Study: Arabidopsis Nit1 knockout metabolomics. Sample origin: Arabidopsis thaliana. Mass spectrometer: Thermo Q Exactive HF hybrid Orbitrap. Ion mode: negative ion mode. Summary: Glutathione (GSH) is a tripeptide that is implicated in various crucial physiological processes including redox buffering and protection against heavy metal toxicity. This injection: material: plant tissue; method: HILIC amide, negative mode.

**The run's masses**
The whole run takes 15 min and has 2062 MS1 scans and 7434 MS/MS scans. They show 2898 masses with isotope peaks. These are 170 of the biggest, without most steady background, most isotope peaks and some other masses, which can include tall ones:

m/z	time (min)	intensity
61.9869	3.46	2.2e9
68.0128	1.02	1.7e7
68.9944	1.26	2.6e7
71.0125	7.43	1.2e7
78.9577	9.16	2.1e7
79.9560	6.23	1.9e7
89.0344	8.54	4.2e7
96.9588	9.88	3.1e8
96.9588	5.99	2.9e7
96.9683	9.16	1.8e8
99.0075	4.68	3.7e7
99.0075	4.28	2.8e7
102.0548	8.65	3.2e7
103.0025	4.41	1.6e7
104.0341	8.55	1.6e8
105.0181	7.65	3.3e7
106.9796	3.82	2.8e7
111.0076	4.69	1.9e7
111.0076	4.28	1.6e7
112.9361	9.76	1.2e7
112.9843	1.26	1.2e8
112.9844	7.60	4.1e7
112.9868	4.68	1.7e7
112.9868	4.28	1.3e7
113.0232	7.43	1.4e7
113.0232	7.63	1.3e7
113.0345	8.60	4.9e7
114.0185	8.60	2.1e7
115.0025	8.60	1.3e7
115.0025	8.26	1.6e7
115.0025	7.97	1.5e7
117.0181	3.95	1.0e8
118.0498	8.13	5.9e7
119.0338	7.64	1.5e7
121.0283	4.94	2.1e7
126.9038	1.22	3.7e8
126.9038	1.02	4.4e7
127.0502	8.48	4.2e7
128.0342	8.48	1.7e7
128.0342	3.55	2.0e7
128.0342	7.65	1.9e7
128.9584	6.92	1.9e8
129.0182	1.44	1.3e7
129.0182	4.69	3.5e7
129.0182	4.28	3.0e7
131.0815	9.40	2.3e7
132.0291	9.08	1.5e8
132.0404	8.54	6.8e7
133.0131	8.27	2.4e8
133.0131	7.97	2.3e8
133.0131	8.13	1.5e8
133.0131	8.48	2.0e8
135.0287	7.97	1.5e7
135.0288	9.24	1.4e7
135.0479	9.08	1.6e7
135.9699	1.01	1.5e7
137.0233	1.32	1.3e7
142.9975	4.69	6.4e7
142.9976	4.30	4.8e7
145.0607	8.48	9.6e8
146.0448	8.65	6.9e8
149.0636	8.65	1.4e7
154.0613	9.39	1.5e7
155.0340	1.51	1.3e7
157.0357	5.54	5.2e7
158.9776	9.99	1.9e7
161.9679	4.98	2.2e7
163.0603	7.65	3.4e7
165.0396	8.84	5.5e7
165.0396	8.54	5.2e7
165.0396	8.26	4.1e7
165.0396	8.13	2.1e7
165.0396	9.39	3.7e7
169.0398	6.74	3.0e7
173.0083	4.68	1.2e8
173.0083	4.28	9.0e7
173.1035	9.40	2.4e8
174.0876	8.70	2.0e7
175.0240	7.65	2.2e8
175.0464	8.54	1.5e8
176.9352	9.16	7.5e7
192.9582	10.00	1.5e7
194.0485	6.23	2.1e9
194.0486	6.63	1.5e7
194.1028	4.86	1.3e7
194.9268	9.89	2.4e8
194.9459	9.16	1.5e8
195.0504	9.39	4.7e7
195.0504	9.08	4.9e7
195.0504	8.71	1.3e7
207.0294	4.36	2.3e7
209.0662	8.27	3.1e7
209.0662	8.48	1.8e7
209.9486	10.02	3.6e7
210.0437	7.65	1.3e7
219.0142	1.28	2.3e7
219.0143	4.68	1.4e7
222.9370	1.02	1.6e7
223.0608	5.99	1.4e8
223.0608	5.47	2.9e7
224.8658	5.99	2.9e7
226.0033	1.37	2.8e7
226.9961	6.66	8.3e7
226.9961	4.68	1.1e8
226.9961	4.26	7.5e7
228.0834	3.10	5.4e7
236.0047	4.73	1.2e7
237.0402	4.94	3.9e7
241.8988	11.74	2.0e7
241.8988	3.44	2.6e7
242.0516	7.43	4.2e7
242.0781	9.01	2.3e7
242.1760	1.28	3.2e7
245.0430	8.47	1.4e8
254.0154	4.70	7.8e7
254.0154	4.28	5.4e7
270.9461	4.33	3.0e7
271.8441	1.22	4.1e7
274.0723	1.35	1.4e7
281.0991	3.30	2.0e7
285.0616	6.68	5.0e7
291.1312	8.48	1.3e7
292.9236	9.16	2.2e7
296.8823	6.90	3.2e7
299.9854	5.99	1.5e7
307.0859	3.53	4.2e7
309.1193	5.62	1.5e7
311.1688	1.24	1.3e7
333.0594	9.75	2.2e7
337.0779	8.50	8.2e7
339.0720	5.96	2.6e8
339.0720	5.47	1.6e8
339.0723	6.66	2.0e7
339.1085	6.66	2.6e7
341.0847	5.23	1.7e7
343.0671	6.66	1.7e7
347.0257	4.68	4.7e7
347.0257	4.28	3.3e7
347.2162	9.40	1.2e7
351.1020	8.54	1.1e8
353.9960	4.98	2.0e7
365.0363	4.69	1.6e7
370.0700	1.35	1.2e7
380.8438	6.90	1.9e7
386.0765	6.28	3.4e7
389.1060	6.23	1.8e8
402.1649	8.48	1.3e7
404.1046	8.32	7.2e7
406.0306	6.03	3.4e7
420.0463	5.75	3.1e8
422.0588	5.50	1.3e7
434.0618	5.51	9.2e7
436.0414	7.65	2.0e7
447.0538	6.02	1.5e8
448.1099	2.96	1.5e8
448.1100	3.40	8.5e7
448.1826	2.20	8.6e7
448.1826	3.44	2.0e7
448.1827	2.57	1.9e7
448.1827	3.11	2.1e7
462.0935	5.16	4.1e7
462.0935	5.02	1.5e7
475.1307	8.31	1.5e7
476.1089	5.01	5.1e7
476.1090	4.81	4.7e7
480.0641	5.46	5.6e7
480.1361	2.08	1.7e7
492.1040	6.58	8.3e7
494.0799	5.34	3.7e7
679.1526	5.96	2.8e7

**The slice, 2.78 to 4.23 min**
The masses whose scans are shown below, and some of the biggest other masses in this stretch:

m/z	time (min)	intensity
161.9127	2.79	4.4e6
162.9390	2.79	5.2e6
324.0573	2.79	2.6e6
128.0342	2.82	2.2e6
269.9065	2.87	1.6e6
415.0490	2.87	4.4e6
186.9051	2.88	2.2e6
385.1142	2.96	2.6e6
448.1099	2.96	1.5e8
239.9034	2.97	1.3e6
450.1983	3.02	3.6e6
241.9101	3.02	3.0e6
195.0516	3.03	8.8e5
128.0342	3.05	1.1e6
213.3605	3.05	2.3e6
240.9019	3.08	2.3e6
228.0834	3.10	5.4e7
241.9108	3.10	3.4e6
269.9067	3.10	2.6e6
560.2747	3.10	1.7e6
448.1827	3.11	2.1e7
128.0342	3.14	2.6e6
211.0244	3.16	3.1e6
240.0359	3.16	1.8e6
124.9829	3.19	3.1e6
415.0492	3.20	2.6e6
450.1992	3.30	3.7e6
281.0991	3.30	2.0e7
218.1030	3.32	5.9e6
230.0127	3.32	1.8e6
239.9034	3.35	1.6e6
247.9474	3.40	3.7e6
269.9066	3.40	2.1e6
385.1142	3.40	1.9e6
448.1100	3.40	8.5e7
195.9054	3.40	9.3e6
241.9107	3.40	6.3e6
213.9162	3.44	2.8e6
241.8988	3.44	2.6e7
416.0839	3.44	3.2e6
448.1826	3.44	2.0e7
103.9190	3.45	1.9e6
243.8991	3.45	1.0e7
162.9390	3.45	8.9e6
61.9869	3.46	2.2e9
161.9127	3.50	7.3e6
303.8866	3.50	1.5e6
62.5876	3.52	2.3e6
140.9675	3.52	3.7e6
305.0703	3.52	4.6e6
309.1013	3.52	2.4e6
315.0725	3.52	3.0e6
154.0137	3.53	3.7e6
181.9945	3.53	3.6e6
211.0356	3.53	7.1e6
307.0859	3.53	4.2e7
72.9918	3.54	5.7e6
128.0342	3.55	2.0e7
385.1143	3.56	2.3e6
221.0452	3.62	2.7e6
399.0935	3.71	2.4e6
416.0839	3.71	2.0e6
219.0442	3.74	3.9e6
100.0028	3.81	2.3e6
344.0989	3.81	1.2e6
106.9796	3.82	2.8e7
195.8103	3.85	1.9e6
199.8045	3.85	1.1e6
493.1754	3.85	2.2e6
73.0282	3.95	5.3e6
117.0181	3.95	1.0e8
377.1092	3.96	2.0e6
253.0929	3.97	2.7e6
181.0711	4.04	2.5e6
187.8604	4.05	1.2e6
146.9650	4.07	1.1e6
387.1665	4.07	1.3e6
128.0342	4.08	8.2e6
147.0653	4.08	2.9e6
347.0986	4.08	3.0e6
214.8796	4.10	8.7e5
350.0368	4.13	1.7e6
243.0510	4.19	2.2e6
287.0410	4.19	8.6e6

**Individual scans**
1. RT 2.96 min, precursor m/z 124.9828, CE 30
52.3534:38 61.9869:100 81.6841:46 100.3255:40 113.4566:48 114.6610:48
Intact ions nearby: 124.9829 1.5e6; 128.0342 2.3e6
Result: Reads as inorganic or metal-containing ion. This scan alone may not settle the call.

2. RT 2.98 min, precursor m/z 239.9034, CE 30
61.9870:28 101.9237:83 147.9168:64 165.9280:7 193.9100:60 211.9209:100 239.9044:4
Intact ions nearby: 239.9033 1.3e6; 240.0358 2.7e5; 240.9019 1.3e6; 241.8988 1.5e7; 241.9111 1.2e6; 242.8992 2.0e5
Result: Reads as inorganic or metal-containing ion.

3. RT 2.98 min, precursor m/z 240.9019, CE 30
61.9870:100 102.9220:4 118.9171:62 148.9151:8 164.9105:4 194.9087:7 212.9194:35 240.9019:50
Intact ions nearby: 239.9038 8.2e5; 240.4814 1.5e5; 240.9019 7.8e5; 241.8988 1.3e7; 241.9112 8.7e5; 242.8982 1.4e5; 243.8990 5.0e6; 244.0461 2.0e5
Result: Reads as inorganic or metal-containing ion.

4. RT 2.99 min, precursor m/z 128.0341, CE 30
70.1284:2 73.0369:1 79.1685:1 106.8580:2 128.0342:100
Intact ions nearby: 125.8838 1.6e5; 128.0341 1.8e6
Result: Tentative composition C5H6NO3-. This scan alone may not settle the call.

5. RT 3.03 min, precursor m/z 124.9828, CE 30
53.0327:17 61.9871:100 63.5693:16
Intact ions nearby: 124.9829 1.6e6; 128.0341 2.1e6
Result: Reads as inorganic or metal-containing ion. This scan alone may not settle the call.

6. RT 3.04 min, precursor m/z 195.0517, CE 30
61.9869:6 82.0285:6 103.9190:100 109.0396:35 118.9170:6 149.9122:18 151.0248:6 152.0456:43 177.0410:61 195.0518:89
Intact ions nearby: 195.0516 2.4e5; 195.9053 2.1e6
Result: Precursor loses HNCO to 152.0456. Tentative composition C7H7N4O3-.

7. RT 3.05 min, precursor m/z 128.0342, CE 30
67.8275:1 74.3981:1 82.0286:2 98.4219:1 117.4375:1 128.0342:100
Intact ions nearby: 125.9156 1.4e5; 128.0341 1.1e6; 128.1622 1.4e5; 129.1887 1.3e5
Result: Precursor loses CH2O2 to 82.0286. Composition C5H6NO3-; not identified further. This scan alone may not settle the call.

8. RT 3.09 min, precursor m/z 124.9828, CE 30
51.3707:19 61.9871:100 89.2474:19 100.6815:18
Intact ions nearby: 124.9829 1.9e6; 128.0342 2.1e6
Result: Reads as inorganic or metal-containing ion. This scan alone may not settle the call.

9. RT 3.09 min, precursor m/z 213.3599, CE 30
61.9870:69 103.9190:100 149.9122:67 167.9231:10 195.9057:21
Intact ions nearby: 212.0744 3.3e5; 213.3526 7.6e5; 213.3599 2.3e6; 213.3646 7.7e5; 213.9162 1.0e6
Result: Reads as inorganic or metal-containing ion.

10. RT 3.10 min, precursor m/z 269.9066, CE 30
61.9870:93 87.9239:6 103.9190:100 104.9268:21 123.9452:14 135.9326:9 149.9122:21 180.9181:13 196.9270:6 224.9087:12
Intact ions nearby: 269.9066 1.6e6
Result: Reads as inorganic or metal-containing ion.

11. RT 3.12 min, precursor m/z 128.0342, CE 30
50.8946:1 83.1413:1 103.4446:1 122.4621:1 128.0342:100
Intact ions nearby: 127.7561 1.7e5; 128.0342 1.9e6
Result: Composition C5H6NO3-; not identified further. This scan alone may not settle the call.

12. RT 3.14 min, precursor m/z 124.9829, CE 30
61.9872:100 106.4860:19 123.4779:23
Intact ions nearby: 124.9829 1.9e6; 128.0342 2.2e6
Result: Reads as inorganic or metal-containing ion. This scan alone may not settle the call.

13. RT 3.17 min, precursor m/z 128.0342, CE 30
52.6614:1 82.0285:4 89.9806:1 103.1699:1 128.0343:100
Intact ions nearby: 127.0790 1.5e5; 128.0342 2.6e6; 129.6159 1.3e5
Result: Precursor loses CH2O2 to 82.0285. Composition C5H6NO3-; not identified further. This scan alone may not settle the call.

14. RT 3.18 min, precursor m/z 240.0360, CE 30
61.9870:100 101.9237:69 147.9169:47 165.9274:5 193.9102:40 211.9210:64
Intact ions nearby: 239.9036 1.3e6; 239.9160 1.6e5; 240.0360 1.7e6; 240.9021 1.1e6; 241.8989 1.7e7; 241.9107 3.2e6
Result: Reads as inorganic or metal-containing ion.

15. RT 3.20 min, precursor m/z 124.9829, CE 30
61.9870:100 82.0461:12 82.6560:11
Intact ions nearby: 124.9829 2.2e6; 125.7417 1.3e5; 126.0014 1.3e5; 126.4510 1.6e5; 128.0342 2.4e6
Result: Reads as inorganic or metal-containing ion. This scan alone may not settle the call.

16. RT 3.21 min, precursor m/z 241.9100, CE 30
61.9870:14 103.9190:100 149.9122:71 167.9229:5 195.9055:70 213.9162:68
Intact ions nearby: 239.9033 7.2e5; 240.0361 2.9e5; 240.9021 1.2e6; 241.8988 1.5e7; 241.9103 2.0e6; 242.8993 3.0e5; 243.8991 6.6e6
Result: Reads as inorganic or metal-containing ion. The spectrum may be mixed.

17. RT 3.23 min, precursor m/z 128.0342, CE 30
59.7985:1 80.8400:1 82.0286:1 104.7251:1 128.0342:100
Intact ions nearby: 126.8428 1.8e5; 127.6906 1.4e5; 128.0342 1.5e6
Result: Precursor loses CH2O2 to 82.0286. Composition C5H6NO3-; not identified further. This scan alone may not settle the call.

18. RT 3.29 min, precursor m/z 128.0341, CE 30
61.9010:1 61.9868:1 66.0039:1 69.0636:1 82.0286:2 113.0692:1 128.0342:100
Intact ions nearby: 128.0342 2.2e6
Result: Precursor loses CH2O2 to 82.0286. Composition C5H6NO3-; not identified further. This scan alone may not settle the call.

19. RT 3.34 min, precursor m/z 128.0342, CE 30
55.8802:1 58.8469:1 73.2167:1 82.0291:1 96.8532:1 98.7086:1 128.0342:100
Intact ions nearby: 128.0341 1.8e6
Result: Precursor loses CH2O2 to 82.0291. Composition C5H6NO3-; not identified further. This scan alone may not settle the call.

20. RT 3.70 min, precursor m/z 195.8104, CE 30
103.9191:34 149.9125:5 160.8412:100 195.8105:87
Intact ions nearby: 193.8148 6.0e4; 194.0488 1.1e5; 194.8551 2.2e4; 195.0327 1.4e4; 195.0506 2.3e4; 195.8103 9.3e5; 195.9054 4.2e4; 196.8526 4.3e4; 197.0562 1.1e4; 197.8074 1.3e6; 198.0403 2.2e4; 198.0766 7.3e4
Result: Reads as inorganic or metal-containing ion. This scan alone may not settle the call.

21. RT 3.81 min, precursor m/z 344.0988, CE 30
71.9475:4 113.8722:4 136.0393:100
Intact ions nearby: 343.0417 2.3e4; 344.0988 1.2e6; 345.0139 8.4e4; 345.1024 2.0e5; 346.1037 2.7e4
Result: Tentative composition C14H18NO9-. This scan alone may not settle the call.
Structure candidates for C13H17NO7 [M+HCOO]-, most likely first: NC(=O)c1ccc(OC2OC(CO)C(O)C(O)C2O)cc1: 20%; anthraniloyl-O-glucose, Nc1ccccc1C(=O)OC1OC(CO)C(O)C(O)C1O: 8%; NC(=O)c1cccc(OC2OC(CO)C(O)C(O)C2O)c1: 8%; p-PAPA-Glc, Nc1ccc(C(=O)OC2OC(CO)C(O)C(O)C2O)cc1: 3%; none of these: 61%

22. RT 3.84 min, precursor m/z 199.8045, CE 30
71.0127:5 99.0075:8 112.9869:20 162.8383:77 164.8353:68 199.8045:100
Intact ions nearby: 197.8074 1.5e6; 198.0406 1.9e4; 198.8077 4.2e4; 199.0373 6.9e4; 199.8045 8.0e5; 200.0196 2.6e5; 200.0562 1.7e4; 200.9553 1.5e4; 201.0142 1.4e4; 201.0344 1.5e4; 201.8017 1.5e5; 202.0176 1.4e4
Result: Reads as inorganic or metal-containing ion.

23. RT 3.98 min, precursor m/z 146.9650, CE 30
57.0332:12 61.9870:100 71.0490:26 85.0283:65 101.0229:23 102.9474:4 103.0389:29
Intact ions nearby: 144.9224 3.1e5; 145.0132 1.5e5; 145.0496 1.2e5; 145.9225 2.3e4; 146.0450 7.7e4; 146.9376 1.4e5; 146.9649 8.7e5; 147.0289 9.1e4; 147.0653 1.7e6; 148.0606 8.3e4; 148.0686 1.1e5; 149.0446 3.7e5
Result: Reads as inorganic or metal-containing ion. This scan alone may not settle the call. The spectrum may be mixed.

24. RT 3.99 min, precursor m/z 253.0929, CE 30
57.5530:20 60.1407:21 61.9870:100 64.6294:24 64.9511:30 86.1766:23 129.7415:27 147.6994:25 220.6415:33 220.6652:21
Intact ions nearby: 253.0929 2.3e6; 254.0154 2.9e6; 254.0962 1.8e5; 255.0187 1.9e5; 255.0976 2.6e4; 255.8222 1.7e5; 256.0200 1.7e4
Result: Tentative composition C9H17O8-. This scan alone may not settle the call. Some main peaks are unassigned, so the spectrum may be mixed.

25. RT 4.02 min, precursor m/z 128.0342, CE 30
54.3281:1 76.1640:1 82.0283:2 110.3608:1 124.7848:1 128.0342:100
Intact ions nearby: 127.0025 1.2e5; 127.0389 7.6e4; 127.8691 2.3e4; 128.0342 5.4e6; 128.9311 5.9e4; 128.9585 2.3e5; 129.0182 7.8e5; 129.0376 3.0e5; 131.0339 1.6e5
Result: Precursor loses CH2O2 to 82.0283. Composition C5H6NO3-; not identified further. This scan alone may not settle the call.

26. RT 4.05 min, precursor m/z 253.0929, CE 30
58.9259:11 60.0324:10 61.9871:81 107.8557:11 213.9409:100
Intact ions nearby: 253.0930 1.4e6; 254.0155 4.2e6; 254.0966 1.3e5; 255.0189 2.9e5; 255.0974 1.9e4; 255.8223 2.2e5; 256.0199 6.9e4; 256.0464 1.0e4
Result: Tentative composition C9H17O8-. This scan alone may not settle the call. Some main peaks are unassigned, so the spectrum may be mixed.

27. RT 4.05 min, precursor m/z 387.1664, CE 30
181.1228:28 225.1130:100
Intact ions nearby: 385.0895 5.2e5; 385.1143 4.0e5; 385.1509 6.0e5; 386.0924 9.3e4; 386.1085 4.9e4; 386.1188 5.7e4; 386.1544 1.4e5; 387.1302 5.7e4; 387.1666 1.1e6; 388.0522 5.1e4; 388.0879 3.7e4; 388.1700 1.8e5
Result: Precursor loses C6H10O5 to 225.1130. C18H27O9-; most likely C18H28O9 as [M-H]-. No structure assigned.

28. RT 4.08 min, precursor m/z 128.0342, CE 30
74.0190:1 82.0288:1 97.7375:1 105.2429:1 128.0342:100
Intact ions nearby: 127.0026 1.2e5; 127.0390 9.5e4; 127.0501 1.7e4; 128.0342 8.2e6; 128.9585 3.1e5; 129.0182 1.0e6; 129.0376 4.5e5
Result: Precursor loses CH2O2 to 82.0288. Composition C5H6NO3-; not identified further. This scan alone may not settle the call.

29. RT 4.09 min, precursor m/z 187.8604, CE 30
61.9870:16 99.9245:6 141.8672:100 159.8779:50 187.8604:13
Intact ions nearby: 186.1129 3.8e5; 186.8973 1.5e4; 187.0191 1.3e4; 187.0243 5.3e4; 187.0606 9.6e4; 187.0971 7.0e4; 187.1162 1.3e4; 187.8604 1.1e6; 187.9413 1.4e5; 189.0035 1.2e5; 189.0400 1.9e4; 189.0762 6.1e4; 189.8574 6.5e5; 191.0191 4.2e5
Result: Reads as inorganic or metal-containing ion.

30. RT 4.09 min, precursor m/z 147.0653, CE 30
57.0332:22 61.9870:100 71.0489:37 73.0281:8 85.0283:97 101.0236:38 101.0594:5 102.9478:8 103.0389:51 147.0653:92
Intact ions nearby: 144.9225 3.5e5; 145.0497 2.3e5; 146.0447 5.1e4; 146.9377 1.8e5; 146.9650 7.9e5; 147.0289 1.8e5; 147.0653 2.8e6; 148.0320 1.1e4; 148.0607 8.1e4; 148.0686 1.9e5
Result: Precursor loses C2H6O to 101.0236. Peaks explained: 103.0389 C4H7O3-, 85.0283 C4H5O2-. Composition C6H11O4-; not identified further.

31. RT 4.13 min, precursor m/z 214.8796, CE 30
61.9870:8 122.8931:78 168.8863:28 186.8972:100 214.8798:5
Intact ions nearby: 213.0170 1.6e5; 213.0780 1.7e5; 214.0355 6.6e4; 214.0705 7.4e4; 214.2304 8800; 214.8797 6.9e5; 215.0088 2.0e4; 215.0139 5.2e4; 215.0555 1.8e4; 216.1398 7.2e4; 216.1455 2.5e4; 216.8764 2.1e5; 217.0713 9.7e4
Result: Reads as inorganic or metal-containing ion.

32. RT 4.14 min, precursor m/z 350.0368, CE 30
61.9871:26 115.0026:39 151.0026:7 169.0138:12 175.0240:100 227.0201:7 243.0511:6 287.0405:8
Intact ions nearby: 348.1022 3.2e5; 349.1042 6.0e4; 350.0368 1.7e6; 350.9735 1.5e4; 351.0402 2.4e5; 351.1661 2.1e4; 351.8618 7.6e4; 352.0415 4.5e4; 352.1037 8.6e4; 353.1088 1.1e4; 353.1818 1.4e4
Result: Fragments with one fitting formula: 115.0026 C4H3O4-. Tentative formulas, best first: C12H16NO7S2-, score 0.10.

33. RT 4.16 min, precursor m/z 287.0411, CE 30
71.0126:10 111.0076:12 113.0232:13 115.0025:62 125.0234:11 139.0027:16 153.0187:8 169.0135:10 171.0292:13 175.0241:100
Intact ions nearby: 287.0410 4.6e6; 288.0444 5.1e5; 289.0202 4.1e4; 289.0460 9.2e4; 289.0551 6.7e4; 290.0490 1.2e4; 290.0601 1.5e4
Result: Precursor loses C6H8O6 to 111.0076. Tentative composition C11H11O9-.

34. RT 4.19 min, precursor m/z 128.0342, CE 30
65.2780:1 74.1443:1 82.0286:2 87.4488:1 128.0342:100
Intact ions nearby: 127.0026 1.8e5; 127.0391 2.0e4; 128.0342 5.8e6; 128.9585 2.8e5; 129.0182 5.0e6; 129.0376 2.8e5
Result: Precursor loses CH2O2 to 82.0286. Composition C5H6NO3-; not identified further. This scan alone may not settle the call.

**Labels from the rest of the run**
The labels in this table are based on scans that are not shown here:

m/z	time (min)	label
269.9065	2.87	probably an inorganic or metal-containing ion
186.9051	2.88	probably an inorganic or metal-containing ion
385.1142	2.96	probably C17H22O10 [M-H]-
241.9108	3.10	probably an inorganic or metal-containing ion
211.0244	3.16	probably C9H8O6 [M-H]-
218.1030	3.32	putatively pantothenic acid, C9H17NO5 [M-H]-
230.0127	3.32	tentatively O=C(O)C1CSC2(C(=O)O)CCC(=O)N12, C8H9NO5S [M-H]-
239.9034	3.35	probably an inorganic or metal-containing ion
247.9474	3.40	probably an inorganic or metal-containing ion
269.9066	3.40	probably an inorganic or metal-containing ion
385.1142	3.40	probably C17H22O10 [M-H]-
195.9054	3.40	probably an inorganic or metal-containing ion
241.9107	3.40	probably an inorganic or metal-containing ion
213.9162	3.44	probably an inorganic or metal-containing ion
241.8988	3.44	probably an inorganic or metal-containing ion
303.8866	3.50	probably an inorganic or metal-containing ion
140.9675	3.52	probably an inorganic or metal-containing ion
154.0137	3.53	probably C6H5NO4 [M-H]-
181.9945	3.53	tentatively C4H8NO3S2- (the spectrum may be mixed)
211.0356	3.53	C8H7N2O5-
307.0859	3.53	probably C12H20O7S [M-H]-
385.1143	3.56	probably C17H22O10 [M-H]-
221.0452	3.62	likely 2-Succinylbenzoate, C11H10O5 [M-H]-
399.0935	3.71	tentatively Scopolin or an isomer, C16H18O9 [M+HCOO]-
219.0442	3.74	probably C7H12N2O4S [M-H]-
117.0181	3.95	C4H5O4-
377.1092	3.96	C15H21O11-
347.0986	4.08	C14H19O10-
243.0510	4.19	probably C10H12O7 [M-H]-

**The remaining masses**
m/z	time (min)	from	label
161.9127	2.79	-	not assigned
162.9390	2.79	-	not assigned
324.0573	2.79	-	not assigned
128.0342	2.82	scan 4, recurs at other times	tentatively C5H6NO3- (perhaps background, or a peak's tail)
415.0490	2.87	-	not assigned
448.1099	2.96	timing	probably [M+NO3]- of the molecule that gives 385.1142 (C17H22O10)
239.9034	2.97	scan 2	probably an inorganic or metal-containing ion
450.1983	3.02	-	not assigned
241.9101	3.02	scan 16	probably an inorganic or metal-containing ion
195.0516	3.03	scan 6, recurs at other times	tentatively C7H7N4O3- (perhaps background, or a peak's tail)
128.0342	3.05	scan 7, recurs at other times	probably C5H6NO3- (perhaps background, or a peak's tail)
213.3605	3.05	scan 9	probably an inorganic or metal-containing ion
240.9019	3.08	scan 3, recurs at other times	probably an inorganic or metal-containing ion (perhaps background, or a peak's tail)
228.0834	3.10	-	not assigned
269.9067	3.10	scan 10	probably an inorganic or metal-containing ion
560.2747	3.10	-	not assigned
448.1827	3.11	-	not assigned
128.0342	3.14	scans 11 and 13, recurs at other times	probably C5H6NO3- (perhaps background, or a peak's tail)
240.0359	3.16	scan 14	probably an inorganic or metal-containing ion
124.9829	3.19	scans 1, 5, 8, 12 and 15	probably an inorganic or metal-containing ion
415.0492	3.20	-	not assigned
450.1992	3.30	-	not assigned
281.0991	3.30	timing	probably [M+NO3]- of the molecule that gives 218.1030 (putatively pantothenic acid)
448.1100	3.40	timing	probably [M+NO3]- of the molecule that gives 385.1142 (C17H22O10)
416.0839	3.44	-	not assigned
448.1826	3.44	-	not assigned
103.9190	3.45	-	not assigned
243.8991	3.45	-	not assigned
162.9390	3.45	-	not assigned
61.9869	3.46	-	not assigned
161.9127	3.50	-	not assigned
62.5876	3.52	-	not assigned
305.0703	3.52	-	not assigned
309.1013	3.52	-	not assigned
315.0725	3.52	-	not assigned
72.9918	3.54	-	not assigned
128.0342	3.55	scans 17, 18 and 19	probably C5H6NO3-
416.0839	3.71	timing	probably [M+NO3]- of the molecule that gives 399.0935 (tentatively Scopolin or an isomer)
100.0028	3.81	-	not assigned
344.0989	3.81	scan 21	tentatively C14H18NO9-
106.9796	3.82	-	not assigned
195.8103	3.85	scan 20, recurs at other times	probably an inorganic or metal-containing ion (perhaps background, or a peak's tail)
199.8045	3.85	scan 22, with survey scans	probably an isotope peak of 197.8074
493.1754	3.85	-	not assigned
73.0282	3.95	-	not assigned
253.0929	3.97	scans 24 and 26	tentatively C9H17O8- (the spectrum may be mixed)
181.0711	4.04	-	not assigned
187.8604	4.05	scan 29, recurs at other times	probably an inorganic or metal-containing ion (perhaps background, or a peak's tail)
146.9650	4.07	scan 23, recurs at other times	probably an inorganic or metal-containing ion (perhaps background, or a peak's tail)
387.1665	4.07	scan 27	probably C18H28O9 [M-H]-
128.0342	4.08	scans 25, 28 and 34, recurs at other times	probably C5H6NO3- (perhaps background, or a peak's tail)
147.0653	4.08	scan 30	C6H11O4-
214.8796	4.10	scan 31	probably an inorganic or metal-containing ion
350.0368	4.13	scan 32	not assigned
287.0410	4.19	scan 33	tentatively C11H11O9-

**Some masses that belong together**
- At 2.96 min, 2 masses probably come from one molecule, C17H22O10: 385.1142 [M-H]- and 448.1099 [M+NO3]-.
- At 3.32 min, 2 masses probably come from one molecule, putatively pantothenic acid (C9H17NO5): 218.1030 [M-H]- and 281.0991 [M+NO3]-.
- At 3.40 min, 2 masses probably come from one molecule, C17H22O10: 385.1142 [M-H]- and 448.1100 [M+NO3]-.
- At 3.71 min, 2 masses probably come from one molecule, tentatively Scopolin or an isomer (C16H18O9): 399.0935 [M+HCOO]- and 416.0839 [M+NO3]-.